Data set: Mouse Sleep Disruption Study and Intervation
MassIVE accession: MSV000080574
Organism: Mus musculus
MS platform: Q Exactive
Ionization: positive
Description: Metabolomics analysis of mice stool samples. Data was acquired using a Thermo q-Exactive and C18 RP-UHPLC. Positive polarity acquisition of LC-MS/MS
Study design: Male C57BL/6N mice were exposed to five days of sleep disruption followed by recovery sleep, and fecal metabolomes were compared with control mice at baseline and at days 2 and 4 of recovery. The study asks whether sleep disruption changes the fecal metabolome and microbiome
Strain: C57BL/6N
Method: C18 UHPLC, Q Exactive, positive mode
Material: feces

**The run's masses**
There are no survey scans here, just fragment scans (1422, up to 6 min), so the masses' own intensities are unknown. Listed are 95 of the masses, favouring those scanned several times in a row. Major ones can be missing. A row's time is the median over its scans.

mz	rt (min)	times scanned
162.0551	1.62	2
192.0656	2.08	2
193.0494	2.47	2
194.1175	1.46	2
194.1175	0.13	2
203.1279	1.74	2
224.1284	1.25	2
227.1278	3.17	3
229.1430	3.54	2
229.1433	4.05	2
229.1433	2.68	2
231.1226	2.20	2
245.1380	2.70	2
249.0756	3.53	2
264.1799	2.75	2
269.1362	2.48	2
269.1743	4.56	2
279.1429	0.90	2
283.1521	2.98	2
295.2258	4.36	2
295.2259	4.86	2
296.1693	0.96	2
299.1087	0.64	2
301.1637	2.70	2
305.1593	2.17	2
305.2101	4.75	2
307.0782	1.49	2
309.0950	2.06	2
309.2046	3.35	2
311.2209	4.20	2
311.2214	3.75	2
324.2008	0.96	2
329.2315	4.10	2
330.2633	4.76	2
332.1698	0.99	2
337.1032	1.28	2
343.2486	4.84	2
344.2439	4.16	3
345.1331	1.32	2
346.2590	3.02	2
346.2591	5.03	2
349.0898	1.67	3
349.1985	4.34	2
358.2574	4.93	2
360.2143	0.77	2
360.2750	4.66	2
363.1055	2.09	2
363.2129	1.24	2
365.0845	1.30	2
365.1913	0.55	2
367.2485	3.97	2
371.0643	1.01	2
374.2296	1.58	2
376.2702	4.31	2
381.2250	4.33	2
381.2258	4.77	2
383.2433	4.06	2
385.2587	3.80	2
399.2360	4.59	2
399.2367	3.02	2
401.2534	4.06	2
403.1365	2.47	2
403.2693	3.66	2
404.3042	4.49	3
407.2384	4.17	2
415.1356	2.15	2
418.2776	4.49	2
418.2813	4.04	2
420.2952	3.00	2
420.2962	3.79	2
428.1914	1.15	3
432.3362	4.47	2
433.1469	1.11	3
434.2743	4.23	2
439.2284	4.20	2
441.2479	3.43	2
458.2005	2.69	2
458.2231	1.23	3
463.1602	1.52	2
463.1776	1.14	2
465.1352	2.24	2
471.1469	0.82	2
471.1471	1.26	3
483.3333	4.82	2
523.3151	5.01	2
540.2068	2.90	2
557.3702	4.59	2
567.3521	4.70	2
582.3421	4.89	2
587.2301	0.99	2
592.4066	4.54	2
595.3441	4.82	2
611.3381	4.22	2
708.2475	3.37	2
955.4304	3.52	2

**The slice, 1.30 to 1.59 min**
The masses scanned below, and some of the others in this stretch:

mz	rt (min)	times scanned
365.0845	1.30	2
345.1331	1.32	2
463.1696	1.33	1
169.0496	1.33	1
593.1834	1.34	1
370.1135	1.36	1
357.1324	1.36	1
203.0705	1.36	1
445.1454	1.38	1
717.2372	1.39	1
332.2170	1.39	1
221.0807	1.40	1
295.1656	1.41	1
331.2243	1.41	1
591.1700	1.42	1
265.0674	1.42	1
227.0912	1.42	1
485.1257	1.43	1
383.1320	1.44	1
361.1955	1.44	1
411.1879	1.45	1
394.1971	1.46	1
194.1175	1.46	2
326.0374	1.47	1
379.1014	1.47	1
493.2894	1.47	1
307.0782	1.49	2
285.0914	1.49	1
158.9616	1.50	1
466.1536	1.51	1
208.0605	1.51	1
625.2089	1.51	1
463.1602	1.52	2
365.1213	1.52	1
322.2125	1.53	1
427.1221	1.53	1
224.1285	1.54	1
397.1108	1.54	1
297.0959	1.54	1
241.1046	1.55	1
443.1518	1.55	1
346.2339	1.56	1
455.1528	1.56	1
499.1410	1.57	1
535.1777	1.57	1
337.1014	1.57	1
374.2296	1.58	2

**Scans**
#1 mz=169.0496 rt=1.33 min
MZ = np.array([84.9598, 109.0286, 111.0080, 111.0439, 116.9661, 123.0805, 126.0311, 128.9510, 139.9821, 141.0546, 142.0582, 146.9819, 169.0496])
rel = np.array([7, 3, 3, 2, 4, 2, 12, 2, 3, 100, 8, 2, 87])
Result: Likely formula C8H8O4 ([M+H]+, ion C8H9O4+). (p = 0.96). Likely class: Organooxygen compounds.
Peaks:
- 126.0311 = C6H6O3+•
- 141.0546 = C7H9O3+
- 169.0496 = precursor

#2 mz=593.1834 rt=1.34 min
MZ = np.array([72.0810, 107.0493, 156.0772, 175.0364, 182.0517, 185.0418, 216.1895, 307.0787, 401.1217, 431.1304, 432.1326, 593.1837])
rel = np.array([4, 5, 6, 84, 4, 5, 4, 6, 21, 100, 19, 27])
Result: Likely formula C26H34O14 ([M+Na]+, ion C26H34NaO14+). (p = 0.97).
Peaks:
- 107.0493 = C7H7O+
- 175.0364 = C8H8NaO3+
- 185.0418 = C6H10NaO5+
- 307.0787 = C13H16NaO7+
- 431.1304 = C20H24NaO9+
- 593.1837 = precursor

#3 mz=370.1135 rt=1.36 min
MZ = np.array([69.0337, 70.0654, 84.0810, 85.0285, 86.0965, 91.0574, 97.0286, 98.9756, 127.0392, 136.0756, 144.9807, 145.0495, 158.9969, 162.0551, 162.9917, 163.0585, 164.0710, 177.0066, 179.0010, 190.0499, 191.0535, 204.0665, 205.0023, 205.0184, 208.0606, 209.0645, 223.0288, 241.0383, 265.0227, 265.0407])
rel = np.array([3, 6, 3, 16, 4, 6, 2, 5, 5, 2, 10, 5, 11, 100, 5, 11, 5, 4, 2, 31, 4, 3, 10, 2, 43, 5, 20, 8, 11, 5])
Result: Tentative composition C16H20NO9+. (p = 0.83).
Peaks:
- 70.0654 = C4H8N+
- 85.0285 = C4H5O2+
- 86.0965 = C5H12N+
- 127.0392 = C6H7O3+
- 145.0495 = C6H9O4+
- 162.0551 = C9H8NO2+
- 164.0710 = C9H10NO2+
- 190.0499 = C10H8NO3+
- 208.0606 = C10H10NO4+
- 265.0227 = C11H7NO7+•

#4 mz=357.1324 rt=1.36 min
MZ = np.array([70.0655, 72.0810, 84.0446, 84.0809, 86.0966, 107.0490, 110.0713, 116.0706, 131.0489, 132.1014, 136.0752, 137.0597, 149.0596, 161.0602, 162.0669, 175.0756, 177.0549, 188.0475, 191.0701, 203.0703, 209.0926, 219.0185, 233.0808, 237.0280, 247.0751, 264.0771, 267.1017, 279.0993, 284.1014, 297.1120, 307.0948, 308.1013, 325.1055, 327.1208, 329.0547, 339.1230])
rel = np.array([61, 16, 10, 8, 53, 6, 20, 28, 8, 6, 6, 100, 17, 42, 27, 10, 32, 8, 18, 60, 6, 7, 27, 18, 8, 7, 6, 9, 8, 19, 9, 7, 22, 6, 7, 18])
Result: Mass differences fit H2O to 339.1230, CH4O to 325.1055, C2H4O2 to 297.1120. Low-mass fragments fit 116.0706 C5H10NO2+, 86.0966 C5H12N+, 84.0809 C5H10N+, 84.0446 C4H6NO+, 72.0810 C4H10N+, 70.0655 C4H8N+.

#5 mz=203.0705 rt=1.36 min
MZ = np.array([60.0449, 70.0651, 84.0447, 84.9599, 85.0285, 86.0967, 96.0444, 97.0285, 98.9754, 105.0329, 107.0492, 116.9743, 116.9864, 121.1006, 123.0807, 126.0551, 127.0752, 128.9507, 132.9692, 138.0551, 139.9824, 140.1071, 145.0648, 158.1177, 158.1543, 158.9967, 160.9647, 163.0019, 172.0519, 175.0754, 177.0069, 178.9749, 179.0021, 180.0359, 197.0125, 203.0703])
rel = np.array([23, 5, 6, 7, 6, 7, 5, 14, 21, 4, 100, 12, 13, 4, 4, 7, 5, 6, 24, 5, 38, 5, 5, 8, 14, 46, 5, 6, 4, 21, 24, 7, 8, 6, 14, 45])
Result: Tentative composition C12H11O3+. Some main peaks are unassigned, so the spectrum may be mixed.

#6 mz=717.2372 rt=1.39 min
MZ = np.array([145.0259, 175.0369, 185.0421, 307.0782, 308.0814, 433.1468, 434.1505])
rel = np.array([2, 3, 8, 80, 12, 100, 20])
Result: Likely formula C33H42O16 ([M+Na]+, ion C33H42NaO16+). (p = 0.94).
Peaks:
- 185.0421 = C6H10NaO5+
- 307.0782 = C13H16NaO7+

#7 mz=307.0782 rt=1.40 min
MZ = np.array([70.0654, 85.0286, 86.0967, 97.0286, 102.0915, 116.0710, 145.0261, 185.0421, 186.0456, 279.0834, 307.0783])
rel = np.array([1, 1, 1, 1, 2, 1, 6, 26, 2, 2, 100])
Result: The ion is C13H16NaO7+. (p = 0.97). Likely class: Organooxygen compounds.
Peaks:
- 145.0261 = C7H6NaO2+
- 185.0421 = C6H10NaO5+
- 279.0834 = C12H16NaO6+
- 307.0783 = precursor

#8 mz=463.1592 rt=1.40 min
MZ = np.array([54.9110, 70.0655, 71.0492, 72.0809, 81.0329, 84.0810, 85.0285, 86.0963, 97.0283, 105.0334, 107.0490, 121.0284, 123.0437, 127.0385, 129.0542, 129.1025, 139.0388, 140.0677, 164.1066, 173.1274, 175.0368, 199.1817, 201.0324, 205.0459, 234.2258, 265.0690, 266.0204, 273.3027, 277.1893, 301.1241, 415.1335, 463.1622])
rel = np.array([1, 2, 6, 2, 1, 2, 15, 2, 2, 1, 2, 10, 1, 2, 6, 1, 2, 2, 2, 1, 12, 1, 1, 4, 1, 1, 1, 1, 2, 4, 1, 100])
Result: Ranked ion formulas (unconfirmed): C17H28N4O9P+, score 0.10. Low-mass fragments fit 129.1025 C6H13N2O+, 86.0963 C5H12N+, 85.0285 C4H5O2+, 84.0810 C5H10N+, 72.0809 C4H10N+, 70.0655 C4H8N+.

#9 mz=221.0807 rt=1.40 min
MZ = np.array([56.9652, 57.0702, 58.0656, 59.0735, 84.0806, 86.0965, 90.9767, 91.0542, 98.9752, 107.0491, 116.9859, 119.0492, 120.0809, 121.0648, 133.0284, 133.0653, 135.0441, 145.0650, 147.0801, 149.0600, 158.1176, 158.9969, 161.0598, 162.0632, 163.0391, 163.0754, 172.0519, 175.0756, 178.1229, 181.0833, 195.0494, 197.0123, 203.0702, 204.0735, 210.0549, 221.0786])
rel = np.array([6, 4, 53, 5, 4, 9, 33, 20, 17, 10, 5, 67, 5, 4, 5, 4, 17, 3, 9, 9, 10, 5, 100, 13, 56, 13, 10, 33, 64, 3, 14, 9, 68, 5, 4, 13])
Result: The ion is C12H13O4+. (p = 1.00).
Peaks:
- 91.0542 = C7H7+
- 107.0491 = C7H7O+
- 119.0492 = C8H7O+
- 121.0648 = C8H9O+
- 133.0284 = C8H5O2+
- 133.0653 = C9H9O+
- 135.0441 = C8H7O2+
- 147.0801 = C10H11O+
- 149.0600 = C9H9O2+
- 161.0598 = C10H9O2+
- 163.0391 = C9H7O3+
- 163.0754 = C10H11O2+
- 175.0756 = C11H11O2+
- 203.0702 = C12H11O3+
- 221.0786 = precursor

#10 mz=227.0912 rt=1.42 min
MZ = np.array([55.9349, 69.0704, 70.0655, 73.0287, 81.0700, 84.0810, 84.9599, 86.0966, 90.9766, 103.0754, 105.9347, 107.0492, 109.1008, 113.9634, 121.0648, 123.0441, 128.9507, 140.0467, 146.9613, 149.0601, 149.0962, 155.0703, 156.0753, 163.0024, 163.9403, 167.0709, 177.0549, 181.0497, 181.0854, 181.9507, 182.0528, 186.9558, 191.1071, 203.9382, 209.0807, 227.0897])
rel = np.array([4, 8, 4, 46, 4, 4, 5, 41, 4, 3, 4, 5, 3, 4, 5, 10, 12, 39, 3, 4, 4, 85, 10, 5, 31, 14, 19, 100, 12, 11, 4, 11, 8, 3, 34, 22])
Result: Mass differences fit H2O to 209.0807, CH2O2 to 181.0854, C2H6O to 181.0497, C2H4O2 to 167.0709. Low-mass fragments fit 73.0287 C3H5O2+, 69.0704 C5H9+.

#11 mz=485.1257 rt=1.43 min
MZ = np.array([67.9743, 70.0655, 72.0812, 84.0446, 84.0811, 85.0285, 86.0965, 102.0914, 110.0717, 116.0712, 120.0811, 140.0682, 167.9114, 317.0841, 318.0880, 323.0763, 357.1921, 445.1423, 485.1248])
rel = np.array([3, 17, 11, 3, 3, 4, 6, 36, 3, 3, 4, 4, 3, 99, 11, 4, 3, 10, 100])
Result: Low-mass fragments fit 86.0965 C5H12N+, 72.0812 C4H10N+, 70.0655 C4H8N+.

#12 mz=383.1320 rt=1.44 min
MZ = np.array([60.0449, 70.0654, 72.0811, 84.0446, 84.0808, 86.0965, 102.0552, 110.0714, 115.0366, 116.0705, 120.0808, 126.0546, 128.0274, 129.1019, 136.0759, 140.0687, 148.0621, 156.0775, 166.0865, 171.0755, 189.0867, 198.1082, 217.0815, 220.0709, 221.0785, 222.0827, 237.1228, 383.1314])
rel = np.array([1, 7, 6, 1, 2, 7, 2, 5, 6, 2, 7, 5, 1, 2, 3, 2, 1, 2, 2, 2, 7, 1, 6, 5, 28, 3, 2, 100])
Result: Mass differences fit C6H10O5 to 221.0785. Low-mass fragments fit 120.0808 C8H10N+, 116.0705 C5H10NO2+, 102.0552 C4H8NO2+, 86.0965 C5H12N+, 84.0808 C5H10N+, 72.0811 C4H10N+, 70.0654 C4H8N+.

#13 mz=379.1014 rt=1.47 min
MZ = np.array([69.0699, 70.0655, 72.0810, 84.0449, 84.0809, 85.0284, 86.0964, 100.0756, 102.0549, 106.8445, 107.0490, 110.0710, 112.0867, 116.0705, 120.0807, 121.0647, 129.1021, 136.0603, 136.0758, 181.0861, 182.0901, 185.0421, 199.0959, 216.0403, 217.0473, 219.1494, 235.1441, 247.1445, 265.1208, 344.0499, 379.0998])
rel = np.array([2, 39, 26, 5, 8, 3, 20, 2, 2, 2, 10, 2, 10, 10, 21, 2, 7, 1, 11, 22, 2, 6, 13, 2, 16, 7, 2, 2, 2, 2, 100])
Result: Ranked ion formulas (unconfirmed): C12H20N4O8P+, score 0.19. Mass differences fit C6H10O5 to 217.0473. Low-mass fragments fit 120.0807 C8H10N+, 116.0705 C5H10NO2+, 102.0549 C4H8NO2+, 86.0964 C5H12N+, 85.0284 C4H5O2+, 84.0809 C5H10N+, 84.0449 C4H6NO+, 72.0810 C4H10N+, 70.0655 C4H8N+.

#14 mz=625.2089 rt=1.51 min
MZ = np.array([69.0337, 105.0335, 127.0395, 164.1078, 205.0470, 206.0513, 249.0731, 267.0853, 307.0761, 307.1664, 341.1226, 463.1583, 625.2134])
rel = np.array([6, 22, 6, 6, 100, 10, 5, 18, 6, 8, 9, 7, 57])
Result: Low-mass fragments fit 164.1078 C10H14NO+, 127.0395 C6H7O3+.

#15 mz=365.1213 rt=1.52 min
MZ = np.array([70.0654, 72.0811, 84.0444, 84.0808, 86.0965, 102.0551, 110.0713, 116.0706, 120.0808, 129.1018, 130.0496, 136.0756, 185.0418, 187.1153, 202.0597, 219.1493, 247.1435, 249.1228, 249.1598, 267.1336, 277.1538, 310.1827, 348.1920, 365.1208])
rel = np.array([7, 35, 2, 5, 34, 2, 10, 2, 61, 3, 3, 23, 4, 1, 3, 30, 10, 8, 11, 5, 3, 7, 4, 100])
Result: Low-mass fragments fit 120.0808 C8H10N+, 86.0965 C5H12N+, 84.0808 C5H10N+, 72.0811 C4H10N+, 70.0654 C4H8N+.

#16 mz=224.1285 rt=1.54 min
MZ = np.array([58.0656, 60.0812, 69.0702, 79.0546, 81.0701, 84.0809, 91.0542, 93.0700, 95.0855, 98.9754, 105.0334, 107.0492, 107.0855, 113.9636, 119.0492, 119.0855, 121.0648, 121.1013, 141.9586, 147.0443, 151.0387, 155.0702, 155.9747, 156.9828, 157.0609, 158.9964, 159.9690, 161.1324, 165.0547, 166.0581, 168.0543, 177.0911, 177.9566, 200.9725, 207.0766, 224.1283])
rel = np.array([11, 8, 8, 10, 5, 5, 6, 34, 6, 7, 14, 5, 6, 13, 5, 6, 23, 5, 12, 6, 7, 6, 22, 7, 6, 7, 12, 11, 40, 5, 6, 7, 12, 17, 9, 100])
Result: Tentative composition C12H18NO3+. (p = 0.82).
Peaks:
- 58.0656 = C3H8N+
- 60.0812 = C3H10N+
- 69.0702 = C5H9+
- 79.0546 = C6H7+
- 81.0701 = C6H9+
- 84.0809 = C5H10N+
- 91.0542 = C7H7+
- 93.0700 = C7H9+
- 95.0855 = C7H11+
- 105.0334 = C7H5O+
- 107.0492 = C7H7O+
- 107.0855 = C8H11+
- 119.0492 = C8H7O+
- 119.0855 = C9H11+
- 121.0648 = C8H9O+
- 121.1013 = C9H13+
- 147.0443 = C9H7O2+
- 151.0387 = C8H7O3+
- 155.0702 = C8H11O3+
- 165.0547 = C9H9O3+
- 177.0911 = C11H13O2+
- 224.1283 = precursor

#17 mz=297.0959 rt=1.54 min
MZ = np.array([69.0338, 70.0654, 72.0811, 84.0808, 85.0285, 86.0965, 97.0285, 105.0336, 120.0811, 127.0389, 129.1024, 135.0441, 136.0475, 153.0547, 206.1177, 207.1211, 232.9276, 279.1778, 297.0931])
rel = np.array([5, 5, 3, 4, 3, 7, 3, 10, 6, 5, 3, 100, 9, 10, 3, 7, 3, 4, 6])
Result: Mass differences fit C6H10O5 to 135.0441. Low-mass fragments fit 120.0811 C8H10N+, 86.0965 C5H12N+, 70.0654 C4H8N+, 69.0338 C4H5O+.

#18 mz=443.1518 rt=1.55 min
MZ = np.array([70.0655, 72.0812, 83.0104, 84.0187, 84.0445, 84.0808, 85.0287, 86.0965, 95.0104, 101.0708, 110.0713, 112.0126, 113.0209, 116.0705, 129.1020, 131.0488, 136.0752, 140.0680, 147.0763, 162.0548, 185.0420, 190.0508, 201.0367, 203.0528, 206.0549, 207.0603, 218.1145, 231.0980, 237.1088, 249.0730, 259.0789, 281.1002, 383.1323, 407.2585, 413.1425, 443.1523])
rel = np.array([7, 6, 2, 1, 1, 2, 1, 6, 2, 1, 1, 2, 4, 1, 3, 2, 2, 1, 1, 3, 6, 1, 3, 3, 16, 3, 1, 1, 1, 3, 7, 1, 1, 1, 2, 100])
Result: Ranked ion formulas (unconfirmed): C16H23N6O9+, score 0.25. Mass differences fit CH2O to 413.1425. Low-mass fragments fit 116.0705 C5H10NO2+, 101.0708 C4H9N2O+, 86.0965 C5H12N+, 85.0287 C4H5O2+, 84.0808 C5H10N+, 84.0445 C4H6NO+, 72.0812 C4H10N+, 70.0655 C4H8N+.

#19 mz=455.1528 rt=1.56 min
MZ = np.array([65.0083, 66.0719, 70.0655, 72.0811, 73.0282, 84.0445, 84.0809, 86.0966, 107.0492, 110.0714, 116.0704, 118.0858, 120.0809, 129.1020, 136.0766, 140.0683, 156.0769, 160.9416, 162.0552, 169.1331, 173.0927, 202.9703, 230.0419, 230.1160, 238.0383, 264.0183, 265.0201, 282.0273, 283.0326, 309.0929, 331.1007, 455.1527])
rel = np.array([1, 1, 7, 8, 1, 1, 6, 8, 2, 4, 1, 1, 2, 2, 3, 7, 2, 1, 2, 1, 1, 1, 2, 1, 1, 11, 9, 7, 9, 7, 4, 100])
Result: Low-mass fragments fit 136.0766 C8H10NO+, 120.0809 C8H10N+, 118.0858 C5H12NO2+, 116.0704 C5H10NO2+, 86.0966 C5H12N+, 84.0809 C5H10N+, 84.0445 C4H6NO+, 73.0282 C3H5O2+, 72.0811 C4H10N+, 70.0655 C4H8N+.

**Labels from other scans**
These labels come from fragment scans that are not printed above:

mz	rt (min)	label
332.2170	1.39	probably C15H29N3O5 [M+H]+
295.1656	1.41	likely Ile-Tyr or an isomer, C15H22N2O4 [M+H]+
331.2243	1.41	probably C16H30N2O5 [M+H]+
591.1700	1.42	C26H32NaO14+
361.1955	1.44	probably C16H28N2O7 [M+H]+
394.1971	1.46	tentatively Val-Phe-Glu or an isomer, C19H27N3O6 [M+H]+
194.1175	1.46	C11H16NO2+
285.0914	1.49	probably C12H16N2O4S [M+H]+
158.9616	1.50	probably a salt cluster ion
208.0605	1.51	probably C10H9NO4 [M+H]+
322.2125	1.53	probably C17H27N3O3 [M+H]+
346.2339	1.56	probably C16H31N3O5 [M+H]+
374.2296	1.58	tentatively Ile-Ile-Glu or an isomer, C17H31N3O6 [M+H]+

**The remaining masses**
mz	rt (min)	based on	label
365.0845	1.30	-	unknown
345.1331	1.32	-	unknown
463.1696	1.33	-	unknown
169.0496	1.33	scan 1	probably C8H8O4 [M+H]+
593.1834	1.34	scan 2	probably C26H34O14 [M+Na]+
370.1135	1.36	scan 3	tentatively C16H20NO9+
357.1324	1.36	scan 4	unknown
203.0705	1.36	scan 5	tentatively C12H11O3+ (the spectrum may be mixed)
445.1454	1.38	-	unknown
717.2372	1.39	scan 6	probably C33H42O16 [M+Na]+
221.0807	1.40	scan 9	C12H13O4+
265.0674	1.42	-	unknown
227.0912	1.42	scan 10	unknown
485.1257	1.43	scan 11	unknown
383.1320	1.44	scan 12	unknown
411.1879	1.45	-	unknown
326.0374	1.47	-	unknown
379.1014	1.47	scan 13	unknown
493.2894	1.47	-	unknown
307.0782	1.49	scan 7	C13H16NaO7+
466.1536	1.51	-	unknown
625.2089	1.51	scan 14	unknown
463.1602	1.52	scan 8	unknown
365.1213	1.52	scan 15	unknown
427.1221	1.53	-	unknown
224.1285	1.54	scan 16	tentatively C12H18NO3+
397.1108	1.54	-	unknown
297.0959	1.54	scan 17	unknown
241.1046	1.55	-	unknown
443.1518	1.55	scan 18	unknown
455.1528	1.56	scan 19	unknown
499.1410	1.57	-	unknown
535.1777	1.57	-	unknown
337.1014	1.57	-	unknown